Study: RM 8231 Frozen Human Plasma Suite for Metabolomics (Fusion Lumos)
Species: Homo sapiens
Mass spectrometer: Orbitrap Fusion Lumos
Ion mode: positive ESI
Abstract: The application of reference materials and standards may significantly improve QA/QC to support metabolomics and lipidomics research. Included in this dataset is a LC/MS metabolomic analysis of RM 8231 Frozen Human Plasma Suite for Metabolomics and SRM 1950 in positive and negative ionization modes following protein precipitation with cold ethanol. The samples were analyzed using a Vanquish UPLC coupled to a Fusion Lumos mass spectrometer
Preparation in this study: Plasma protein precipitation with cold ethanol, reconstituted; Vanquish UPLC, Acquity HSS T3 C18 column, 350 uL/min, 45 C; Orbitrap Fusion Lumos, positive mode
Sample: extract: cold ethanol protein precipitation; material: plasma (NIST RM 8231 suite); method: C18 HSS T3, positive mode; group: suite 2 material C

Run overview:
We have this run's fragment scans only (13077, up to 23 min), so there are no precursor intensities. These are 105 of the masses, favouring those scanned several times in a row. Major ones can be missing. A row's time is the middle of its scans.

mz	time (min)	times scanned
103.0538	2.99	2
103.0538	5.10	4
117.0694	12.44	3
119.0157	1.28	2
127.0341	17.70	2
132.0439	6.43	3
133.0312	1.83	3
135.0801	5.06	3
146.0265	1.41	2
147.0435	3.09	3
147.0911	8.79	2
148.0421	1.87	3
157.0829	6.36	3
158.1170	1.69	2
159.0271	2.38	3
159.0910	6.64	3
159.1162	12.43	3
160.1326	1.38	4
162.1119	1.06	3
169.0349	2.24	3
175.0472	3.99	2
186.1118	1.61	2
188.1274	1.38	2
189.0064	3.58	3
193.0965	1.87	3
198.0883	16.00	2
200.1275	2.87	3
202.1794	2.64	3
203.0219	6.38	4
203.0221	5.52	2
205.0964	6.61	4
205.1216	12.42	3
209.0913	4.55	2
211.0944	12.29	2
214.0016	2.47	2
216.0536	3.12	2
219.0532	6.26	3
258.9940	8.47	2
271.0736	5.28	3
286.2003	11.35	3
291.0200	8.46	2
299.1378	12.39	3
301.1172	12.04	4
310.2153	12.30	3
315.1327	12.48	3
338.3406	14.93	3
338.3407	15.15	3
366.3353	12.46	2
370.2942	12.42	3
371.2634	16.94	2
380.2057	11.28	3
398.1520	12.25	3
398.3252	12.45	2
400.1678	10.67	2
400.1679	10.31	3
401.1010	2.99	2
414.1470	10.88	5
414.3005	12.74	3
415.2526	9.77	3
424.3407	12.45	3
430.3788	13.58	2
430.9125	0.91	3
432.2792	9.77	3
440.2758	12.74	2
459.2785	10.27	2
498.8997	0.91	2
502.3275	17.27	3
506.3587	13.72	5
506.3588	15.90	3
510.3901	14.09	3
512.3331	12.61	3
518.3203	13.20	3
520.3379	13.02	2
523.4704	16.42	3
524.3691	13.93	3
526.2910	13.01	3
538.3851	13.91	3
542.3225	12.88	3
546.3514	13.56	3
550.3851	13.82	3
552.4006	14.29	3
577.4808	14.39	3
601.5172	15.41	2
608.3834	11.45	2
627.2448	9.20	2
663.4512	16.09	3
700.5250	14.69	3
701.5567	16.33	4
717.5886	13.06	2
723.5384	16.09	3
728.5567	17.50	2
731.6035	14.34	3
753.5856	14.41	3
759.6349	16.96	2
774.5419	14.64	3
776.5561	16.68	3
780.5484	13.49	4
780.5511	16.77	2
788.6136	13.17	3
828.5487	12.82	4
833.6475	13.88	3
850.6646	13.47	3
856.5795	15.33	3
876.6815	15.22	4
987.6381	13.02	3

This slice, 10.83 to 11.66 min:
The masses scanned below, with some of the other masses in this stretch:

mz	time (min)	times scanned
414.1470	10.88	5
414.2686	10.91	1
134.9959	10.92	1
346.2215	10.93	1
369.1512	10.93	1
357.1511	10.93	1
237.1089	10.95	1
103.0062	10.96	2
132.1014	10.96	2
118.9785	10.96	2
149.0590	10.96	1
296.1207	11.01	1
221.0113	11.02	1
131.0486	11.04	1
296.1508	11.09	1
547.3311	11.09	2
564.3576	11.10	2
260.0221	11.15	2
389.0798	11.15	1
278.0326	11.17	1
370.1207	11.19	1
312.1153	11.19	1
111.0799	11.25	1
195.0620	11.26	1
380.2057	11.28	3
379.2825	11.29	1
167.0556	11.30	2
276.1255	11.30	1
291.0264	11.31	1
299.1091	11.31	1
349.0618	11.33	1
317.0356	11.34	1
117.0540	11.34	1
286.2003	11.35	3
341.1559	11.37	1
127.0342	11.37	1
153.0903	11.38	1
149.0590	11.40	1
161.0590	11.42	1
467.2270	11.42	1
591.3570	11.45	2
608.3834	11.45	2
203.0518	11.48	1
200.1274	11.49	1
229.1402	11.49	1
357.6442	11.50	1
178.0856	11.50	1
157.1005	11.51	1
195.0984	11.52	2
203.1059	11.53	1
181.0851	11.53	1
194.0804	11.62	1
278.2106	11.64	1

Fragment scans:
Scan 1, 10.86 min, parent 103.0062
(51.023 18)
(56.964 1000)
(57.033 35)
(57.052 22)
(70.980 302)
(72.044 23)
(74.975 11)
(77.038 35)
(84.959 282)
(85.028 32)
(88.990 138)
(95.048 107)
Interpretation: Likely inorganic or metal-containing ion. (p = 0.80)

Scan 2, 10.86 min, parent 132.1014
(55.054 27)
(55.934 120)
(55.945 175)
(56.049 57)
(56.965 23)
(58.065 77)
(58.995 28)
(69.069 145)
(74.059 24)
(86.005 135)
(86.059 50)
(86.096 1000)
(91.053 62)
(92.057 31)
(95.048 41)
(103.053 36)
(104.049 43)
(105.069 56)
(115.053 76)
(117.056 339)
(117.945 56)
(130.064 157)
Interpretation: Tentatively Isoleucine, CCC(C)C(N)C(=O)O or a related isomer (C6H13NO2, [M+H]+). (p = 0.53).
Annotated peaks: 86.096: C5H12N+ loss of CH2O2; 86.059: C4H8NO+ loss of C2H6O; 69.069: C5H9+ loss of CH5NO2; 58.065: C3H8N+ loss of C3H6O2; 56.049: C3H6N+ loss of C3H8O2

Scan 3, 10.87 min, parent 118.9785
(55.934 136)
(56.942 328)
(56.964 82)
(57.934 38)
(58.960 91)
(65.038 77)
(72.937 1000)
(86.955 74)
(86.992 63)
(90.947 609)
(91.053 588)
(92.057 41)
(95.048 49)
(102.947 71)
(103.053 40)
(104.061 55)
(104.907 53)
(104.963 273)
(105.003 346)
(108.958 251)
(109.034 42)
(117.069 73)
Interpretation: Likely inorganic or metal-containing ion. (p = 0.80)

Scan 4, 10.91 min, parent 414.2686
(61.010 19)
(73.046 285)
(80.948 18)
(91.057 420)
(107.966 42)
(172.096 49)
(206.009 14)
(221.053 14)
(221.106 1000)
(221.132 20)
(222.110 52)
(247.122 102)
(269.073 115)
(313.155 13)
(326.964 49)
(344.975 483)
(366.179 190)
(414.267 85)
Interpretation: Tentative composition C24H38NaO4+. What was isolated is the M+1 isotope of that ion.

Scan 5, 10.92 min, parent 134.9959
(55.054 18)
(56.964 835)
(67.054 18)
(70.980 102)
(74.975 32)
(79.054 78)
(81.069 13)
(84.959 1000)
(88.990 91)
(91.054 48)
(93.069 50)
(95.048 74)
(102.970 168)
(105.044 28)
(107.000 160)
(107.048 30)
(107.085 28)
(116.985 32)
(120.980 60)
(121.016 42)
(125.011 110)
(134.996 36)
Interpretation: Reads as calcium adduct ion (CaC2H7O4+). (p = 0.78)

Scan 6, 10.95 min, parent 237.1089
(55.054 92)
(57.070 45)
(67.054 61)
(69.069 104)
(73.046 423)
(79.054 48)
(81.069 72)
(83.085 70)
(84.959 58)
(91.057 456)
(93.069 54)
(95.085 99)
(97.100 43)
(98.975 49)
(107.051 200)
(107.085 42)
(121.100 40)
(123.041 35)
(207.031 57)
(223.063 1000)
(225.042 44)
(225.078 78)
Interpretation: Likely siloxane background ion. (p = 0.95)

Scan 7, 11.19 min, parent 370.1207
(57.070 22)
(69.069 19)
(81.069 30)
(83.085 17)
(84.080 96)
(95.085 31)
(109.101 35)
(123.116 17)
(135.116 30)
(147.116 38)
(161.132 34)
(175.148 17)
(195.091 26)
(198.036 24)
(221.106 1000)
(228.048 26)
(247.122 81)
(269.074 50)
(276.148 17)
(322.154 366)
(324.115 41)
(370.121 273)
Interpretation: C19H20N3O3S+; most likely C19H19N3O3S as [M+H]+. No structure assigned. (p = 0.88).
Annotated peaks: 370.121: C19H20N3O3S+ (precursor); 247.122: C17H15N2+ loss of C2H5NO3S; 221.106: C15H13N2+ loss of C4H7NO3S; 84.080: C5H10N+
Chance of each structure for C19H19N3O3S [M+H]+: 17% O=C(O)CN1CCN(C2=Nc3ccccc3[S+]([O-])c3ccccc32)CC1 (in silico); 83% none of these

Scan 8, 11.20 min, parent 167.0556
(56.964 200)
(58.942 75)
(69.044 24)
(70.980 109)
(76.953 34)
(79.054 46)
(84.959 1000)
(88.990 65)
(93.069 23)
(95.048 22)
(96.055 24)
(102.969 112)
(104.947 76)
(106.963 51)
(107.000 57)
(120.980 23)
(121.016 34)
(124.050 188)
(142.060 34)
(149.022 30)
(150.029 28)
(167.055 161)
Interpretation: Tentative composition C6H7N4O2+. This scan alone may not settle the call. Much of the strong signal is not assigned to this ion.

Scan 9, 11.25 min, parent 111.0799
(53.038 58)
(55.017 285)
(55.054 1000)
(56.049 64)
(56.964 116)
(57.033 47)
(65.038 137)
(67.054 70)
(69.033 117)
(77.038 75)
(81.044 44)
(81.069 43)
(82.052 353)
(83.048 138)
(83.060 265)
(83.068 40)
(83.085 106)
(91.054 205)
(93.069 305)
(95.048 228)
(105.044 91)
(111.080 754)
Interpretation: C7H11O+; most likely C7H10O as [M+H]+. No structure assigned. (p = 0.82).
Annotated peaks: 111.080: C7H11O+ (precursor); 95.048: C6H7O+ loss of CH4; 93.069: C7H9+ loss of H2O; 83.085: C6H11+ loss of CO; 83.048: C5H7O+ loss of C2H4; 81.069: C6H9+ loss of CH2O; 77.038: C6H5+; 69.033: C4H5O+ loss of C3H6; 67.054: C5H7+ loss of C2H4O; 65.038: C5H5+ loss of C2H6O; 57.033: C3H5O+ loss of C4H6; 55.054: C4H7+ loss of C3H4O; 55.017: C3H3O+ loss of C4H8; 53.038: C4H5+ loss of C3H6O

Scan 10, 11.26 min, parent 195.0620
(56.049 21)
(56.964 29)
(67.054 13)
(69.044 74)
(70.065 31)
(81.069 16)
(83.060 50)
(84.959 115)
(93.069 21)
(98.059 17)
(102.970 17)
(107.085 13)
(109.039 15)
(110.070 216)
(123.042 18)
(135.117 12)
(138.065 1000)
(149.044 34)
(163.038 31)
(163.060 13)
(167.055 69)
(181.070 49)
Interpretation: By mass alone: 138.065 C6H8N3O+, 69.044 C3H5N2+.

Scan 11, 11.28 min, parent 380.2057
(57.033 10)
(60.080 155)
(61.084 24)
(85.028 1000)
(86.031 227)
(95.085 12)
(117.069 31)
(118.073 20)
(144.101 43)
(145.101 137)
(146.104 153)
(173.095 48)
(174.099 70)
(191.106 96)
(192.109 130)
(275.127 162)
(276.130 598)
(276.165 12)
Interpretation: C20H30NO6+; most likely C20H29NO6 as [M+H]+. No structure assigned. (p = 0.76). Class: Fatty Acyls.
Annotated peaks: 191.106: C12H15O2+ loss of C8H15NO4; 173.095: C12H13O+; 145.101: C11H13+; 144.101: C7H14NO2+; 85.028: C4H5O2+; 60.080: C3H10N+

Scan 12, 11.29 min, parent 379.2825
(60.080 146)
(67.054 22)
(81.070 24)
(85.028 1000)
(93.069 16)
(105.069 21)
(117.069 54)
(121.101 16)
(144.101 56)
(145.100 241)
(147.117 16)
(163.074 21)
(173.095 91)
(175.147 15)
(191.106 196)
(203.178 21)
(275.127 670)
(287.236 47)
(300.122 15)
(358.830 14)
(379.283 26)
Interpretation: By mass alone: 145.100 C11H13+, 144.101 C7H14NO2+, 117.069 C9H9+, 85.028 C4H5O2+, 60.080 C3H10N+.

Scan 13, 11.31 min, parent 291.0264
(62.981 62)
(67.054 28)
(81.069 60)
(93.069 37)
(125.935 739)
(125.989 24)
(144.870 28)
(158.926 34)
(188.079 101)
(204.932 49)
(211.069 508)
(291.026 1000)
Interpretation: Precursor loses SO3 to 211.069. By mass alone: 93.069 C7H9+, 81.069 C6H9+.

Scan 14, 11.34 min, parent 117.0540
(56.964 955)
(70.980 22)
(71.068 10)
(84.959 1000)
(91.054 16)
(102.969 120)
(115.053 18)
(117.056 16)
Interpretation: Tentative composition C5H9O3+. The call may need more than this one scan. Much of the strong signal is not assigned to this ion.

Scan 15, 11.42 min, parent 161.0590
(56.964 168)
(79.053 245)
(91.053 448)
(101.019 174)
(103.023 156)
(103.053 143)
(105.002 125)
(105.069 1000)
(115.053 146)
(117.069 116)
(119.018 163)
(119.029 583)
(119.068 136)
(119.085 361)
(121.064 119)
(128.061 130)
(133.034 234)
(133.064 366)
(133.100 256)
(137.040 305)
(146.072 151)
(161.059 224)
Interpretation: Ion formula C10H9O2+; adduct and structure open. This scan alone may not settle the call.

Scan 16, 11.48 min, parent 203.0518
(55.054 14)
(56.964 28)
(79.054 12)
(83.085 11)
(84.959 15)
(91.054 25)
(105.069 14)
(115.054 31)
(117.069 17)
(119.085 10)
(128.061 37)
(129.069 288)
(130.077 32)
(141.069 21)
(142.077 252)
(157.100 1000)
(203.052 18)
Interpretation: Tentative composition C6H12NaO6+. The call may need more than this one scan. Much of the strong signal is not assigned to this ion.

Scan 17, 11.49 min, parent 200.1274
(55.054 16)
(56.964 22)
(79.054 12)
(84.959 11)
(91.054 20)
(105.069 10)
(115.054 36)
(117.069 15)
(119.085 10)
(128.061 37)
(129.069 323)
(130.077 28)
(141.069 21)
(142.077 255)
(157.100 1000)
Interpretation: Tentative composition C10H18NO3+. Much of the strong signal is not assigned to this ion.

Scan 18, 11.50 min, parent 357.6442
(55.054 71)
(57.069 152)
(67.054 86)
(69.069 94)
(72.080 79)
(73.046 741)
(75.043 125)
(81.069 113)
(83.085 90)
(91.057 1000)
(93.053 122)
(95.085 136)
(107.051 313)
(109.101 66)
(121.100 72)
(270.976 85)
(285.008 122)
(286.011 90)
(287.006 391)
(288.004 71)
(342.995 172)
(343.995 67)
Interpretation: By mass alone: 121.100 C9H13+, 109.101 C8H13+, 95.085 C7H11+, 93.053 C3H9O3+, 83.085 C6H11+, 81.069 C6H9+, 72.080 C4H10N+, 69.069 C5H9+, 67.054 C5H7+, 57.069 C4H9+, 55.054 C4H7+.

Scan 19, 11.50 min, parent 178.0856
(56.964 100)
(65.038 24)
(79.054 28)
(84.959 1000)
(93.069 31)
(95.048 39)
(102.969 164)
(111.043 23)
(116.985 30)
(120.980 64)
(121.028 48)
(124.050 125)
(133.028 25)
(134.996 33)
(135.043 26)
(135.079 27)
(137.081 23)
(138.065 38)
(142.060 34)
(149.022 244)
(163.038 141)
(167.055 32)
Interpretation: Ion formula C10H12NO2+; adduct and structure open. This ion alone may not settle the call. Much of the strong signal is not assigned to this ion.

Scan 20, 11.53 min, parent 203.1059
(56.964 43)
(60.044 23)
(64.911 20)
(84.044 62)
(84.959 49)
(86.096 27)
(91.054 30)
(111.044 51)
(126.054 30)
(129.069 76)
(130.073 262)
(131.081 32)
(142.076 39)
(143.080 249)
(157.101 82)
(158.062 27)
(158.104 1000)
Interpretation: Ion formula C13H15O2+; adduct and structure open. This scan alone may not settle the call. Much of the strong signal is not assigned to this ion.

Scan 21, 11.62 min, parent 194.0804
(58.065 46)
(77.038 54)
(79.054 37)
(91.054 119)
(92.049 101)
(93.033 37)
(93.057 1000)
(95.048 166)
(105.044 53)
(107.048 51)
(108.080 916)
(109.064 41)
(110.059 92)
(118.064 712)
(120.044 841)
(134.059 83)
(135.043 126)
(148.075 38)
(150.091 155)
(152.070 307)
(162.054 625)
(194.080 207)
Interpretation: [M+H]+ of C10H11NO3; best candidate, uncertain: methyl 4-acetamidobenzoate, COC(=O)c1ccc(NC(C)=O)cc1. (p = 0.66).
Annotated peaks: 194.080: C10H12NO3+ (precursor); 162.054: C9H8NO2+ loss of CH4O; 152.070: C8H10NO2+ loss of C2H2O; 150.091: C9H12NO+ loss of CO2; 135.043: C8H7O2+ loss of C2H5NO; 134.059: C8H8NO+ loss of C2H4O2; 120.044: C7H6NO+ loss of C3H6O2; 118.064: C8H8N+ loss of C2H4O3; 110.059: C6H8NO+ loss of C4H4O2; 109.064: C7H9O+ loss of C3H3NO2; 108.080: C7H10N+ loss of C3H2O3; 107.048: C7H7O+ loss of C3H5NO2; 95.048: C6H7O+ loss of C4H5NO2; 93.057: C6H7N+•; 92.049: C6H6N+ loss of C4H6O3; 91.054: C7H7+ loss of C3H5NO3; 77.038: C6H5+ loss of C4H7NO3; 58.065: C3H8N+ loss of C7H4O3
Chance of each structure for C10H11NO3 [M+H]+: 66% methyl 4-acetamidobenzoate, COC(=O)c1ccc(NC(C)=O)cc1; 34% none of these

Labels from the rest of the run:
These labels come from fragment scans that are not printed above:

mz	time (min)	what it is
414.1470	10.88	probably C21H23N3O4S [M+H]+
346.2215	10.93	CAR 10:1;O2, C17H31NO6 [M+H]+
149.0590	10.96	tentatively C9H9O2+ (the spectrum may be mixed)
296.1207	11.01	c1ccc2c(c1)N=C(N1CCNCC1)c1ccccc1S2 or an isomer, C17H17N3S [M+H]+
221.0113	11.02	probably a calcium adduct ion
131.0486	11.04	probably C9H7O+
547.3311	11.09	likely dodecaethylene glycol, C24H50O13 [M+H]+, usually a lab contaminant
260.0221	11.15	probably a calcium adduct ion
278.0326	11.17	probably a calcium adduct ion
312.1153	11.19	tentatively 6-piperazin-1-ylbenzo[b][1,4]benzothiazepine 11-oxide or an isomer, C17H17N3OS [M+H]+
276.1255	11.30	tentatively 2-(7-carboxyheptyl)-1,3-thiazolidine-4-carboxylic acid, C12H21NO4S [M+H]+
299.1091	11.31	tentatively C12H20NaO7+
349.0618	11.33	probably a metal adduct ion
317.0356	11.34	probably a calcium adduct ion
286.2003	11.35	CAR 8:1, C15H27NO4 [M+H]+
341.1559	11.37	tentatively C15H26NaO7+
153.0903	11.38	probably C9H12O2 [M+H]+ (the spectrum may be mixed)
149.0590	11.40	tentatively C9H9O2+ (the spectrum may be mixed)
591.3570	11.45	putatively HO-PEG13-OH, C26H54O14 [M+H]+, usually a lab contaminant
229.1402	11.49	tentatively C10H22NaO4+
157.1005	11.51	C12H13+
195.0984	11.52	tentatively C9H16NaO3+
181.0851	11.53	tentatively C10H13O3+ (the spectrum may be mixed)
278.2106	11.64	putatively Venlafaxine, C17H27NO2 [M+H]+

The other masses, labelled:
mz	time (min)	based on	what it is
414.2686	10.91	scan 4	perhaps an isotope peak of C24H38NaO4+
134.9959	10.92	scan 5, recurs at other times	probably a calcium adduct ion (perhaps background, or a peak's tail)
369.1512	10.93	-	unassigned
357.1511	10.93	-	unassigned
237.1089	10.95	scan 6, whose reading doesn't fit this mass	unassigned
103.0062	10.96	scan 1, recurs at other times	probably an inorganic or metal-containing ion (perhaps background, or a peak's tail)
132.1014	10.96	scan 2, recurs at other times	tentatively Isoleucine or an isomer, C6H13NO2 [M+H]+ (perhaps background, or a peak's tail)
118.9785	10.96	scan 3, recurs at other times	probably an inorganic or metal-containing ion (perhaps background, or a peak's tail)
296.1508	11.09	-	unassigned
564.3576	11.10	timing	probably [M+NH4]+ of the molecule that gives 547.3311 (likely dodecaethylene glycol), usually a lab contaminant
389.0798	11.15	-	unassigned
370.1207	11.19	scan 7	probably C19H19N3O3S [M+H]+
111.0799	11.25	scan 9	probably C7H10O [M+H]+
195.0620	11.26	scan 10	unassigned
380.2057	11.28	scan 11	probably C20H29NO6 [M+H]+
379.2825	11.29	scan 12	unassigned
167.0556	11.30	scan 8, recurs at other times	tentatively C6H7N4O2+ (the spectrum may be mixed) (perhaps background, or a peak's tail)
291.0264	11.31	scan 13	unassigned
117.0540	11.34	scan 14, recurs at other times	tentatively C5H9O3+ (the spectrum may be mixed) (perhaps background, or a peak's tail)
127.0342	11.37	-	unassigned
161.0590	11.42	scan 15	probably C10H9O2+
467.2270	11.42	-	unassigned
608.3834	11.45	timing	probably [M+NH4]+ of the molecule that gives 591.3570 (putatively HO-PEG13-OH), usually a lab contaminant
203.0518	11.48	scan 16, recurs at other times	tentatively C6H12NaO6+ (the spectrum may be mixed) (perhaps background, or a peak's tail)
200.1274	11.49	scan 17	tentatively C10H18NO3+ (the spectrum may be mixed)
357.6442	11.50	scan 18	unassigned
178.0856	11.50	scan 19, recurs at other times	probably C10H12NO2+ (the spectrum may be mixed) (perhaps background, or a peak's tail)
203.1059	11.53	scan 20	probably C13H15O2+ (the spectrum may be mixed)
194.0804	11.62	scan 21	tentatively methyl 4-acetamidobenzoate, C10H11NO3 [M+H]+

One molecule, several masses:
- At 11.09 min, 2 masses probably come from one molecule, likely dodecaethylene glycol (C24H50O13), usually a lab contaminant: 547.3311 [M+H]+ and 564.3576 [M+NH4]+.
- At 11.45 min, 2 masses probably come from one molecule, putatively HO-PEG13-OH (C26H54O14), usually a lab contaminant: 591.3570 [M+H]+ and 608.3834 [M+NH4]+.